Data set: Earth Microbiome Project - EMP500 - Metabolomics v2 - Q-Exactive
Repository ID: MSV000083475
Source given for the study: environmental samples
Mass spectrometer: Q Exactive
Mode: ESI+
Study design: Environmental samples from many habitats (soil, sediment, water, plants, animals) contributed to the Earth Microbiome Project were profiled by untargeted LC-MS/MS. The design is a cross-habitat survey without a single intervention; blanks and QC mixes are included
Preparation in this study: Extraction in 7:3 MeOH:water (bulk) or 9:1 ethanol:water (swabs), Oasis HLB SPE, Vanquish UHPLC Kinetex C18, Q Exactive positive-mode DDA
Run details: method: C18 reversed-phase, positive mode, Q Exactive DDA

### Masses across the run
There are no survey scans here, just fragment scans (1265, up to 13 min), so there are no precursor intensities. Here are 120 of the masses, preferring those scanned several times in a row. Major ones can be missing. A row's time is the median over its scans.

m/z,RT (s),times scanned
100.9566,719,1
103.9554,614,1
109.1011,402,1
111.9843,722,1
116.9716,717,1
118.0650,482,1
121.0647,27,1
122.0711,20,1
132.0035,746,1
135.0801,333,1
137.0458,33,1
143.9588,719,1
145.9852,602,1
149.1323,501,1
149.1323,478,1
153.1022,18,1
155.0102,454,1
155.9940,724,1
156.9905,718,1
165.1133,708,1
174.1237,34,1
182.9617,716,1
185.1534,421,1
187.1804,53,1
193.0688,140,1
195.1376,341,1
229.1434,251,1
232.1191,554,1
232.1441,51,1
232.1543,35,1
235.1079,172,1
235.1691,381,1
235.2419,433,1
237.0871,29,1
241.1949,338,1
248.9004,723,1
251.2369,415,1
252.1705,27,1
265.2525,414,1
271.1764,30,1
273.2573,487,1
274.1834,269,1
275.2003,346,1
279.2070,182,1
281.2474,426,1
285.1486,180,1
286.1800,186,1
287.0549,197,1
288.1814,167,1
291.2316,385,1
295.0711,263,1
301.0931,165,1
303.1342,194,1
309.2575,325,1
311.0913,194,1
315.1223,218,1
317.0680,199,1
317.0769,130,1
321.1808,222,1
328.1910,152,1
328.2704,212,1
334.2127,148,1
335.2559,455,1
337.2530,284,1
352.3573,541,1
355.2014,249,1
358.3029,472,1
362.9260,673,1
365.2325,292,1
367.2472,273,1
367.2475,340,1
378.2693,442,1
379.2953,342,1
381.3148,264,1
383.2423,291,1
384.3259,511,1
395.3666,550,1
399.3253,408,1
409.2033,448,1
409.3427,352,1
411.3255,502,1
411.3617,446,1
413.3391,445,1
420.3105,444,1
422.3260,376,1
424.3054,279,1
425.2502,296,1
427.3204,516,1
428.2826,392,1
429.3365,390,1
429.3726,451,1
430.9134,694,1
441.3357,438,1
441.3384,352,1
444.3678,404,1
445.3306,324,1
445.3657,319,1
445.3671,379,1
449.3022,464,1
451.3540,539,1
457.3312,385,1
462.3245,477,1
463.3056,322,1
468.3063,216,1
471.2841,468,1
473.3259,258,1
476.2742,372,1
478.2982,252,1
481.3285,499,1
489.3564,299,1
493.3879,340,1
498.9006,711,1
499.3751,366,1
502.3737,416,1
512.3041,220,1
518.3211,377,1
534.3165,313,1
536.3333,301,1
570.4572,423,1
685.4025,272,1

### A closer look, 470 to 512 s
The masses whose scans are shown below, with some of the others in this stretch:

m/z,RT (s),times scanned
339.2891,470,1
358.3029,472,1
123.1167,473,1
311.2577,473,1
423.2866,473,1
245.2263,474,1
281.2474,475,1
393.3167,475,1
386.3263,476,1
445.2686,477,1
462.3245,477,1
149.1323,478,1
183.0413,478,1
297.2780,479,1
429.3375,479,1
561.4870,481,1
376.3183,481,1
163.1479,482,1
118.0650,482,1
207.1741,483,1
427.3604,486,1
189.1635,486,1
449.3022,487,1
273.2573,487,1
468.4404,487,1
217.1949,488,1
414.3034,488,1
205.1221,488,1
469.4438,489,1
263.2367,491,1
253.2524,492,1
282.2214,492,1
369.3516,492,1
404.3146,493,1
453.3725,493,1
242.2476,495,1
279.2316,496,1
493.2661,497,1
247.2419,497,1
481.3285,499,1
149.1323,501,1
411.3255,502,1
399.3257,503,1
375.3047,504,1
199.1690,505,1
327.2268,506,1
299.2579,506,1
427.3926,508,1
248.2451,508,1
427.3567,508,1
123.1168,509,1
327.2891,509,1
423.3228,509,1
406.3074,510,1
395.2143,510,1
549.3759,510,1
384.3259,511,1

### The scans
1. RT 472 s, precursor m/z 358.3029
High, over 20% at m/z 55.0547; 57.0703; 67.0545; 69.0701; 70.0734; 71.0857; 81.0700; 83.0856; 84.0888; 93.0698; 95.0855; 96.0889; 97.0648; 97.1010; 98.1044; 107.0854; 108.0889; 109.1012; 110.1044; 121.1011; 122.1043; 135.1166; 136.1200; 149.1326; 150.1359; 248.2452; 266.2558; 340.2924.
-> Best ion formula, uncertain: C21H41O4+. What was isolated is the M+1 isotope of that ion.

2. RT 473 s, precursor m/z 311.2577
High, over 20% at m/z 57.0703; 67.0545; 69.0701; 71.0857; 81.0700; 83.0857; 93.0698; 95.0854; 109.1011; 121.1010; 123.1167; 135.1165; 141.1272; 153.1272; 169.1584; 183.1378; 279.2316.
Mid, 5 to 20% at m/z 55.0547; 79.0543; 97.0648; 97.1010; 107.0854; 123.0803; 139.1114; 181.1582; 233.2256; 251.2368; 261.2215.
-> Ion C19H35O3+, likely [M+H]+ of C19H34O3; structure open.
Assigned peaks: 279.2316 C18H31O2+; 261.2215 C18H29O+; 251.2368 C17H31O+; 233.2256 C17H29+; 183.1378 C11H19O2+; 181.1582 C12H21O+; 169.1584 C11H21O+; 153.1272 C10H17O+; 141.1272 C9H17O+; 139.1114 C9H15O+; 123.1167 C9H15+; 123.0803 C8H11O+; 109.1011 C8H13+; 107.0854 C8H11+; 97.1010 C7H13+; 97.0648 C6H9O+; 95.0854 C7H11+; 93.0698 C7H9+; 83.0857 C6H11+; 81.0700 C6H9+; 79.0543 C6H7+; 71.0857 C5H11+; 69.0701 C5H9+; 67.0545 C5H7+; 57.0703 C4H9+; 55.0547 C4H7+

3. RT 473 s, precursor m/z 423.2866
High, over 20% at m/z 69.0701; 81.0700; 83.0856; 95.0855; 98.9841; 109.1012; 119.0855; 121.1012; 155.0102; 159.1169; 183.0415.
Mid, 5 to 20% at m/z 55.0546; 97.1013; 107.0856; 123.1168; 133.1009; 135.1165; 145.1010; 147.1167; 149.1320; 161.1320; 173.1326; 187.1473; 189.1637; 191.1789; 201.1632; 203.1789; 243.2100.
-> Tentatively the lipid LPA O-18:1 (C21H43O6P, [M+H]+).
Assigned peaks: 243.2100 C18H27+; 203.1789 C15H23+; 201.1632 C15H21+; 191.1789 C14H23+; 189.1637 C14H21+; 187.1473 C14H19+; 183.0415 C5H12O5P+; 173.1326 C13H17+; 161.1320 C12H17+; 159.1169 C12H15+; 155.0102 C3H8O5P+; 149.1320 C11H17+; 147.1167 C11H15+; 145.1010 C11H13+; 133.1009 C10H13+; 123.1168 C9H15+; 119.0855 C9H11+; 109.1012 C8H13+; 107.0856 C8H11+; 98.9841 H4O4P+; 97.1013 C7H13+; 95.0855 C7H11+; 83.0856 C6H11+; 81.0700 C6H9+; 69.0701 C5H9+; 55.0546 C4H7+

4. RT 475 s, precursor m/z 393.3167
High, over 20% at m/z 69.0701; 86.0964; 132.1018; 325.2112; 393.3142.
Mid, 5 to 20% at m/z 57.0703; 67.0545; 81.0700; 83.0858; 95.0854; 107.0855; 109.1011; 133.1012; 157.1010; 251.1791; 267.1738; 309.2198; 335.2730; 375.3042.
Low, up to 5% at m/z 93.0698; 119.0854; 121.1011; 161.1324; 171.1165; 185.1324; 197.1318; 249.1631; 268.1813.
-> Fragments with one fitting formula: 157.1010 C12H13+, 133.1012 C10H13+, 132.1018 C6H14NO2+, 109.1011 C8H13+, 107.0855 C8H11+, 95.0854 C7H11+, 86.0964 C5H12N+, 83.0858 C6H11+, 81.0700 C6H9+, 69.0701 C5H9+, 67.0545 C5H7+, 57.0703 C4H9+. Often a marker: 86.0964 (leucine or isoleucine immonium); isomers are possible. No formula scored well. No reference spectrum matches.

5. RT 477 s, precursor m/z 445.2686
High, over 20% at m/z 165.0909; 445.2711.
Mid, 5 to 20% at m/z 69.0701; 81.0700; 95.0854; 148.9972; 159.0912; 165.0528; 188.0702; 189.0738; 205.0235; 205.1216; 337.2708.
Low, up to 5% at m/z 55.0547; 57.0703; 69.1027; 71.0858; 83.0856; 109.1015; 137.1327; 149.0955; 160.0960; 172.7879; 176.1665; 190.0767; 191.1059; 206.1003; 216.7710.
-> Elutes with scan 3, and the two masses fit one molecule, C21H43O6P, as [M+H]+ there and [M+Na]+ here. The ion is then C21H43NaO6P+.
Assigned peaks: 445.2711 precursor; 337.2708 C19H38NaO3+; 205.1216 C13H17O2+; 205.0235 C5H11NaO5P+; 165.0909 C10H13O2+; 148.9972 C2H7NaO4P+; 95.0854 C7H11+; 81.0700 C6H9+; 69.0701 C5H9+; 57.0703 C4H9+
Chance of each structure for C21H43O6P [M+Na]+: 10% CCCCCCCCCCCCCCCC1OCC(COP(=O)(O)OCC)O1 (in silico); 8% CCCCCCCCCCCCCCCC1OCC(COP(=O)(OC)OC)O1; 3% CCCCCCCCCCCCCCC=COCC(O)COP(=O)(O)OCC (in silico); 79% not listed

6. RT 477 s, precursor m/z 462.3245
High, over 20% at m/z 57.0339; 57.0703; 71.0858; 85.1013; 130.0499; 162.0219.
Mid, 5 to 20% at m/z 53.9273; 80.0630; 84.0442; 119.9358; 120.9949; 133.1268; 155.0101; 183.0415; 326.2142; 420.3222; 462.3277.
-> Tentative formulas, best first: C24H48NO5S+ 0.72. Under C24H48NO5S+: assigned ions: 162.0219 C5H8NO3S+, 130.0499 C5H8NO3+, 120.9949 C3H5O3S+, 85.1013 C6H13+, 84.0442 C4H6NO+, 71.0858 C5H11+, 57.0703 C4H9+, 57.0339 C3H5O+. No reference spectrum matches.

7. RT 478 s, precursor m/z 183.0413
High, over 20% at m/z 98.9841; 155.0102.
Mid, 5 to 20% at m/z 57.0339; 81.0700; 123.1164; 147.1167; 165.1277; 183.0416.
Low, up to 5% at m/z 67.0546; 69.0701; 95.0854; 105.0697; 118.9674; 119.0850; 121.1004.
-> Ion C5H12O5P+, likely [M+H]+ of C5H11O5P; structure open.
Assigned peaks: 183.0416 precursor; 155.0102 C3H8O5P+; 98.9841 H4O4P+; 57.0339 C3H5O+
Chance of each structure for C5H11O5P [M+H]+: 30% ethyl oxiran-2-ylmethyl hydrogen phosphate, CCOP(=O)(O)OCC1CO1; 10% CCOP1(=O)OCC(CO)O1 (in silico); 3% CCOP1(=O)OCC(O)CO1 (in silico); 57% not listed

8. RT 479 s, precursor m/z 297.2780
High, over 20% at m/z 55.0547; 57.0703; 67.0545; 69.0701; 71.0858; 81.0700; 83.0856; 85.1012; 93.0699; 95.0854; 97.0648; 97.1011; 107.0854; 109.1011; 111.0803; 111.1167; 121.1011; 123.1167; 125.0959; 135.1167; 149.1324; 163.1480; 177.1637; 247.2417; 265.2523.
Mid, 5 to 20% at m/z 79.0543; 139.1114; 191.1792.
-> Tentatively the lipid FA 18:1 methyl ester (C19H36O2, [M+H]+).
Assigned peaks: 265.2523 C18H33O+; 247.2417 C18H31+; 163.1480 C12H19+; 149.1324 C11H17+; 139.1114 C9H15O+; 125.0959 C8H13O+; 123.1167 C9H15+; 111.1167 C8H15+; 111.0803 C7H11O+; 109.1011 C8H13+; 107.0854 C8H11+; 97.1011 C7H13+; 97.0648 C6H9O+; 95.0854 C7H11+; 93.0699 C7H9+; 85.1012 C6H13+; 83.0856 C6H11+; 81.0700 C6H9+; 79.0543 C6H7+; 71.0858 C5H11+; 69.0701 C5H9+; 67.0545 C5H7+; 57.0703 C4H9+; 55.0547 C4H7+

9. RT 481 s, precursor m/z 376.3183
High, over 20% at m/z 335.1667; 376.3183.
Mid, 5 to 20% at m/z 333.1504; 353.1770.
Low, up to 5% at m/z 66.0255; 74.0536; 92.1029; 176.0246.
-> The ion is C22H43NNaO2+. This ion alone may not settle the call.

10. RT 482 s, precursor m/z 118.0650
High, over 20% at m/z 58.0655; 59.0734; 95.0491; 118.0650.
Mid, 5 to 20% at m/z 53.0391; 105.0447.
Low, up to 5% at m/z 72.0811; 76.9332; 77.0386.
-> The ion is C8H8N+.

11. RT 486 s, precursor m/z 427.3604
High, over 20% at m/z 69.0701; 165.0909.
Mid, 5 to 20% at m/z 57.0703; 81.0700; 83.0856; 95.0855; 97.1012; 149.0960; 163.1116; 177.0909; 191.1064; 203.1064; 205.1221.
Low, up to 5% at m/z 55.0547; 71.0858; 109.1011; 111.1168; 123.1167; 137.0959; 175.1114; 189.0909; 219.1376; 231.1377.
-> Fragments with one fitting formula: 165.0909 C10H13O2+, 163.1116 C11H15O+, 149.0960 C10H13O+, 97.1012 C7H13+, 95.0855 C7H11+, 83.0856 C6H11+, 81.0700 C6H9+, 69.0701 C5H9+, 57.0703 C4H9+. Tentative formulas, best first: C26H51O2S+ 0.25. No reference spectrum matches.

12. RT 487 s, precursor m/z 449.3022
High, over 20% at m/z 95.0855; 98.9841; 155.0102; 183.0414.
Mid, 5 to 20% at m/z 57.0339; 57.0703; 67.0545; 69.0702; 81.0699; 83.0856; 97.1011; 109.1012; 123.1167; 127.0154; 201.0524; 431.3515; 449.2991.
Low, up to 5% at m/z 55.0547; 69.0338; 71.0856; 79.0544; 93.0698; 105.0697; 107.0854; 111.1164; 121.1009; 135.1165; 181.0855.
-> Tentatively the lipid LPA O-20:2 (C23H45O6P, [M+H]+).
Assigned peaks: 449.2991 precursor; 201.0524 C5H14O6P+; 183.0414 C5H12O5P+; 155.0102 C3H8O5P+; 127.0154 C2H8O4P+; 123.1167 C9H15+; 111.1164 C8H15+; 109.1012 C8H13+; 98.9841 H4O4P+; 97.1011 C7H13+; 95.0855 C7H11+; 83.0856 C6H11+; 81.0699 C6H9+; 69.0702 C5H9+; 67.0545 C5H7+; 57.0703 C4H9+; 57.0339 C3H5O+

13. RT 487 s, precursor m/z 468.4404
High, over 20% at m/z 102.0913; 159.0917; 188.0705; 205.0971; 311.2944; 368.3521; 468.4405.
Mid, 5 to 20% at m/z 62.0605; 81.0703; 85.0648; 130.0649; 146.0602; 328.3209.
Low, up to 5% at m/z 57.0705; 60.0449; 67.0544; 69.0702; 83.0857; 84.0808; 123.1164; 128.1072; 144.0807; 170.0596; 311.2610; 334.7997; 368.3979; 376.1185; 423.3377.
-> Ion C29H58NO3+, likely [M+H]+ of C29H57NO3; structure open.

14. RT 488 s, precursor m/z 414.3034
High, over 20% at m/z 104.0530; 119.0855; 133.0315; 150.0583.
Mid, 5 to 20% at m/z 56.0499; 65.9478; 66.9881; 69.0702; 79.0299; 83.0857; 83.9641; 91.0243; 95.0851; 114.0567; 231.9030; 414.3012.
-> Likely the lipid FA 18:1 amide of methionine (C23H43NO3S, [M+H]+).
Assigned peaks: 414.3012 precursor; 150.0583 C5H12NO2S+; 133.0315 C5H9O2S+; 119.0855 C9H11+; 104.0530 C4H10NS+; 95.0851 C7H11+; 83.0857 C6H11+; 69.0702 C5H9+; 56.0499 C3H6N+

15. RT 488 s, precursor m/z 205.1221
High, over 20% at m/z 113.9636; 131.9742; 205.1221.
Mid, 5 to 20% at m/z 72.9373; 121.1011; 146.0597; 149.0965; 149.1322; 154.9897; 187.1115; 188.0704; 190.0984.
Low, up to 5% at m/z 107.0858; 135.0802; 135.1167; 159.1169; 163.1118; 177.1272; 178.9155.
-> Reads as inorganic or metal-containing ion.

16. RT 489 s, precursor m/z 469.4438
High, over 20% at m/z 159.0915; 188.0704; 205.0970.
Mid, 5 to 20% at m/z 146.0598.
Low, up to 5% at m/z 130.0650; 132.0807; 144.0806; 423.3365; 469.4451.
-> Best ion formula, uncertain: C29H58NO3+. What was isolated is the M+1 isotope of that ion.

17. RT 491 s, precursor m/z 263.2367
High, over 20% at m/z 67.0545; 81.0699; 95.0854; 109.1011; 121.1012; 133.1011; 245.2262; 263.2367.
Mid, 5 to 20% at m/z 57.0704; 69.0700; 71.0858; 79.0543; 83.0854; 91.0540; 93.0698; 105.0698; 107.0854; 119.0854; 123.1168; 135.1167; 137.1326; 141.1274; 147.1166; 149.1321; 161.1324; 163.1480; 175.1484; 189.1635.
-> The ion is C18H31O+. Class: Fatty Acyls.
Assigned peaks: 263.2367 precursor; 245.2262 C18H29+; 189.1635 C14H21+; 175.1484 C13H19+; 163.1480 C12H19+; 161.1324 C12H17+; 149.1321 C11H17+; 147.1166 C11H15+; 141.1274 C9H17O+; 137.1326 C10H17+; 133.1011 C10H13+; 123.1168 C9H15+; 119.0854 C9H11+; 109.1011 C8H13+; 107.0854 C8H11+; 105.0698 C8H9+; 95.0854 C7H11+; 93.0698 C7H9+; 91.0540 C7H7+; 83.0854 C6H11+; 81.0699 C6H9+; 79.0543 C6H7+; 71.0858 C5H11+; 69.0700 C5H9+; 67.0545 C5H7+; 57.0704 C4H9+

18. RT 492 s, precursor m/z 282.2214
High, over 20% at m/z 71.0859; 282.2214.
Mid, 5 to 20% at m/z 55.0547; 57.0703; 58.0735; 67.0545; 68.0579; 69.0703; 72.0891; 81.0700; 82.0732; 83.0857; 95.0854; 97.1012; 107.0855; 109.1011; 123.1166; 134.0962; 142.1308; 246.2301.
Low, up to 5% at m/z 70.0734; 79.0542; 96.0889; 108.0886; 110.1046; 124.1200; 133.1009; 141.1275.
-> The ion is C20H28N+.
Assigned peaks: 282.2214 precursor; 134.0962 C9H12N+; 133.1009 C10H13+; 123.1166 C9H15+; 109.1011 C8H13+; 107.0855 C8H11+; 97.1012 C7H13+; 95.0854 C7H11+; 83.0857 C6H11+; 81.0700 C6H9+; 79.0542 C6H7+; 71.0859 C5H11+; 69.0703 C5H9+; 67.0545 C5H7+; 57.0703 C4H9+; 55.0547 C4H7+

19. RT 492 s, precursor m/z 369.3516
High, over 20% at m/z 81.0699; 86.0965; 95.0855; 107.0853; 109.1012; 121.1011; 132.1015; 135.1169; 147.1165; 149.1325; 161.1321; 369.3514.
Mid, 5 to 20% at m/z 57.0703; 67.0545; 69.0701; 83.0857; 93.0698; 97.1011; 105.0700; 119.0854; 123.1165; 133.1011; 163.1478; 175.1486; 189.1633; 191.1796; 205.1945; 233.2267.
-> Fragments with one fitting formula: 163.1478 C12H19+, 161.1321 C12H17+, 149.1325 C11H17+, 147.1165 C11H15+, 133.1011 C10H13+, 132.1015 C6H14NO2+, 123.1165 C9H15+, 119.0854 C9H11+, 109.1012 C8H13+, 107.0853 C8H11+, 105.0700 C8H9+, 97.1011 C7H13+, 95.0855 C7H11+, 93.0698 C7H9+, 86.0965 C5H12N+, 83.0857 C6H11+, 81.0699 C6H9+, 69.0701 C5H9+, 67.0545 C5H7+, 57.0703 C4H9+. Often a marker: 86.0965 (leucine or isoleucine immonium); isomers are possible. No formula scored well. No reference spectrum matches.

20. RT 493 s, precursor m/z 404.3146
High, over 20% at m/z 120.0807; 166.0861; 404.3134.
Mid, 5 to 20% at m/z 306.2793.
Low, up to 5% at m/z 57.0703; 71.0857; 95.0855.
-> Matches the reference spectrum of Phe-C16:0. Formula C25H41NO3, ion [M+H]+, structure c1(CC(NC(=O)CCCCCCCCCCCCCCC)C(=O)O)ccccc1. Could also be FA 16:0 amide of phenylalanine.
Assigned peaks: 404.3134 precursor; 166.0861 C9H12NO2+; 120.0807 C8H10N+; 95.0855 C7H11+; 71.0857 C5H11+; 57.0703 C4H9+

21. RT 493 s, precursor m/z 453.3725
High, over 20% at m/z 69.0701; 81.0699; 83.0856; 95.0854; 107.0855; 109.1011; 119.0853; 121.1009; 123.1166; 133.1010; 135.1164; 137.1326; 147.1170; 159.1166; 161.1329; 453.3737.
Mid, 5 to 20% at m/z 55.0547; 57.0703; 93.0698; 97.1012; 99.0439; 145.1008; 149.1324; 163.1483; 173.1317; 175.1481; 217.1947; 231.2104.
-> The ion is C31H49O2+. Class: Prenol lipids.
Assigned peaks: 453.3737 precursor; 231.2104 C17H27+; 217.1947 C16H25+; 175.1481 C13H19+; 173.1317 C13H17+; 163.1483 C12H19+; 161.1329 C12H17+; 159.1166 C12H15+; 149.1324 C11H17+; 147.1170 C11H15+; 145.1008 C11H13+; 137.1326 C10H17+; 133.1010 C10H13+; 123.1166 C9H15+; 119.0853 C9H11+; 109.1011 C8H13+; 107.0855 C8H11+; 99.0439 C5H7O2+; 97.1012 C7H13+; 95.0854 C7H11+; 93.0698 C7H9+; 83.0856 C6H11+; 81.0699 C6H9+; 69.0701 C5H9+; 57.0703 C4H9+; 55.0547 C4H7+

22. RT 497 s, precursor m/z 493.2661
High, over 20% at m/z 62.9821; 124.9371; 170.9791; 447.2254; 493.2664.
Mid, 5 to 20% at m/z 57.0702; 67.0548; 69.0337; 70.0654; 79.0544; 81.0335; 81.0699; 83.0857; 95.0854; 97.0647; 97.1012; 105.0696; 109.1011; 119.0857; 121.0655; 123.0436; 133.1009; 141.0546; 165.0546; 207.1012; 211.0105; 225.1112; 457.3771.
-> Best ion formula, uncertain: C24H37N4O7+. The call may need more than this one scan.
Assigned peaks: 493.2664 precursor; 225.1112 C12H17O4+; 207.1012 C12H15O3+; 165.0546 C9H9O3+; 141.0546 C7H9O3+; 133.1009 C10H13+; 123.0436 C7H7O2+; 121.0655 C8H9O+; 119.0857 C9H11+; 109.1011 C8H13+; 105.0696 C8H9+; 97.1012 C7H13+; 97.0647 C6H9O+; 95.0854 C7H11+; 83.0857 C6H11+; 81.0699 C6H9+; 81.0335 C5H5O+; 79.0544 C6H7+; 70.0654 C4H8N+; 69.0337 C4H5O+; 67.0548 C5H7+; 57.0702 C4H9+

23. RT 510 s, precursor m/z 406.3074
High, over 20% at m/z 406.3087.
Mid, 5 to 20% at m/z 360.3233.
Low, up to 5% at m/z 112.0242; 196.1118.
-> The ion is C26H41NNaO+. This ion alone may not settle the call.

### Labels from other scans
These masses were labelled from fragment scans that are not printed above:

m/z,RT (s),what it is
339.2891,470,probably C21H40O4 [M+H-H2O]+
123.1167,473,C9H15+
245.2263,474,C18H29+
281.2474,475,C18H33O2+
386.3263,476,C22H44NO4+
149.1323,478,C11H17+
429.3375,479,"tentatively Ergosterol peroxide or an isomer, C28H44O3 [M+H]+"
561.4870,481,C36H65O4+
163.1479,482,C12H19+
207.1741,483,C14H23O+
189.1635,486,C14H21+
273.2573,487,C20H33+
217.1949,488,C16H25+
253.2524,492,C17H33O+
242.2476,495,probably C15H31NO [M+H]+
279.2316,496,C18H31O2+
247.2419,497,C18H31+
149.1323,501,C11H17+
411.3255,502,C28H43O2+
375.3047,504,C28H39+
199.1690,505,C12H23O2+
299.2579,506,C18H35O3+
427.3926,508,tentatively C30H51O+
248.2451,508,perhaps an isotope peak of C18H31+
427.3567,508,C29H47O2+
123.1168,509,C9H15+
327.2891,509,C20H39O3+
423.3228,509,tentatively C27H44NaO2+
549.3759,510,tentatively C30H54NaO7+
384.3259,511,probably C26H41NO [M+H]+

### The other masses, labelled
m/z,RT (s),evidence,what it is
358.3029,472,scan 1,perhaps an isotope peak of C21H41O4+
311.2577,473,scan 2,probably C19H34O3 [M+H]+
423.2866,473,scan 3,"tentatively LPA O-18:1, C21H43O6P [M+H]+"
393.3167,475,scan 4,no label
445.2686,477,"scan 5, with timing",probably [M+Na]+ of the molecule that gives 423.2866 (tentatively LPA O-18:1)
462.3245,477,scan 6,no label
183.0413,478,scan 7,probably C5H11O5P [M+H]+
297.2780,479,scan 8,"tentatively FA 18:1 methyl ester, C19H36O2 [M+H]+"
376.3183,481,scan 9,probably C22H43NNaO2+
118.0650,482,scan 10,probably C8H8N+
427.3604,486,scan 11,no label
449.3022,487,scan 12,"tentatively LPA O-20:2, C23H45O6P [M+H]+"
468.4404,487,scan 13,probably C29H57NO3 [M+H]+
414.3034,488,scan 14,"likely FA 18:1 amide of methionine, C23H43NO3S [M+H]+"
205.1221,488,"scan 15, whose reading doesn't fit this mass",no label
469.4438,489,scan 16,perhaps an isotope peak of C29H58NO3+
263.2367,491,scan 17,C18H31O+
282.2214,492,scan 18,C20H28N+
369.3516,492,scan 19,no label
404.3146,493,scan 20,"putatively Phe-C16:0 or an isomer, C25H41NO3 [M+H]+"
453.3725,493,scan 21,C31H49O2+
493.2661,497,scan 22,tentatively C24H37N4O7+
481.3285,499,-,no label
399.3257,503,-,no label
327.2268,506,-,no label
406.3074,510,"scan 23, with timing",probably [M+Na]+ of the molecule that gives 384.3259 (C26H41NO)
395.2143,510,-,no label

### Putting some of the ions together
- At 473 s, 2 masses probably come from one molecule, tentatively LPA O-18:1 (C21H43O6P): 423.2866 [M+H]+ and 445.2686 [M+Na]+.
- At 511 s, 2 masses probably come from one molecule, C26H41NO: 384.3259 [M+H]+ and 406.3074 [M+Na]+.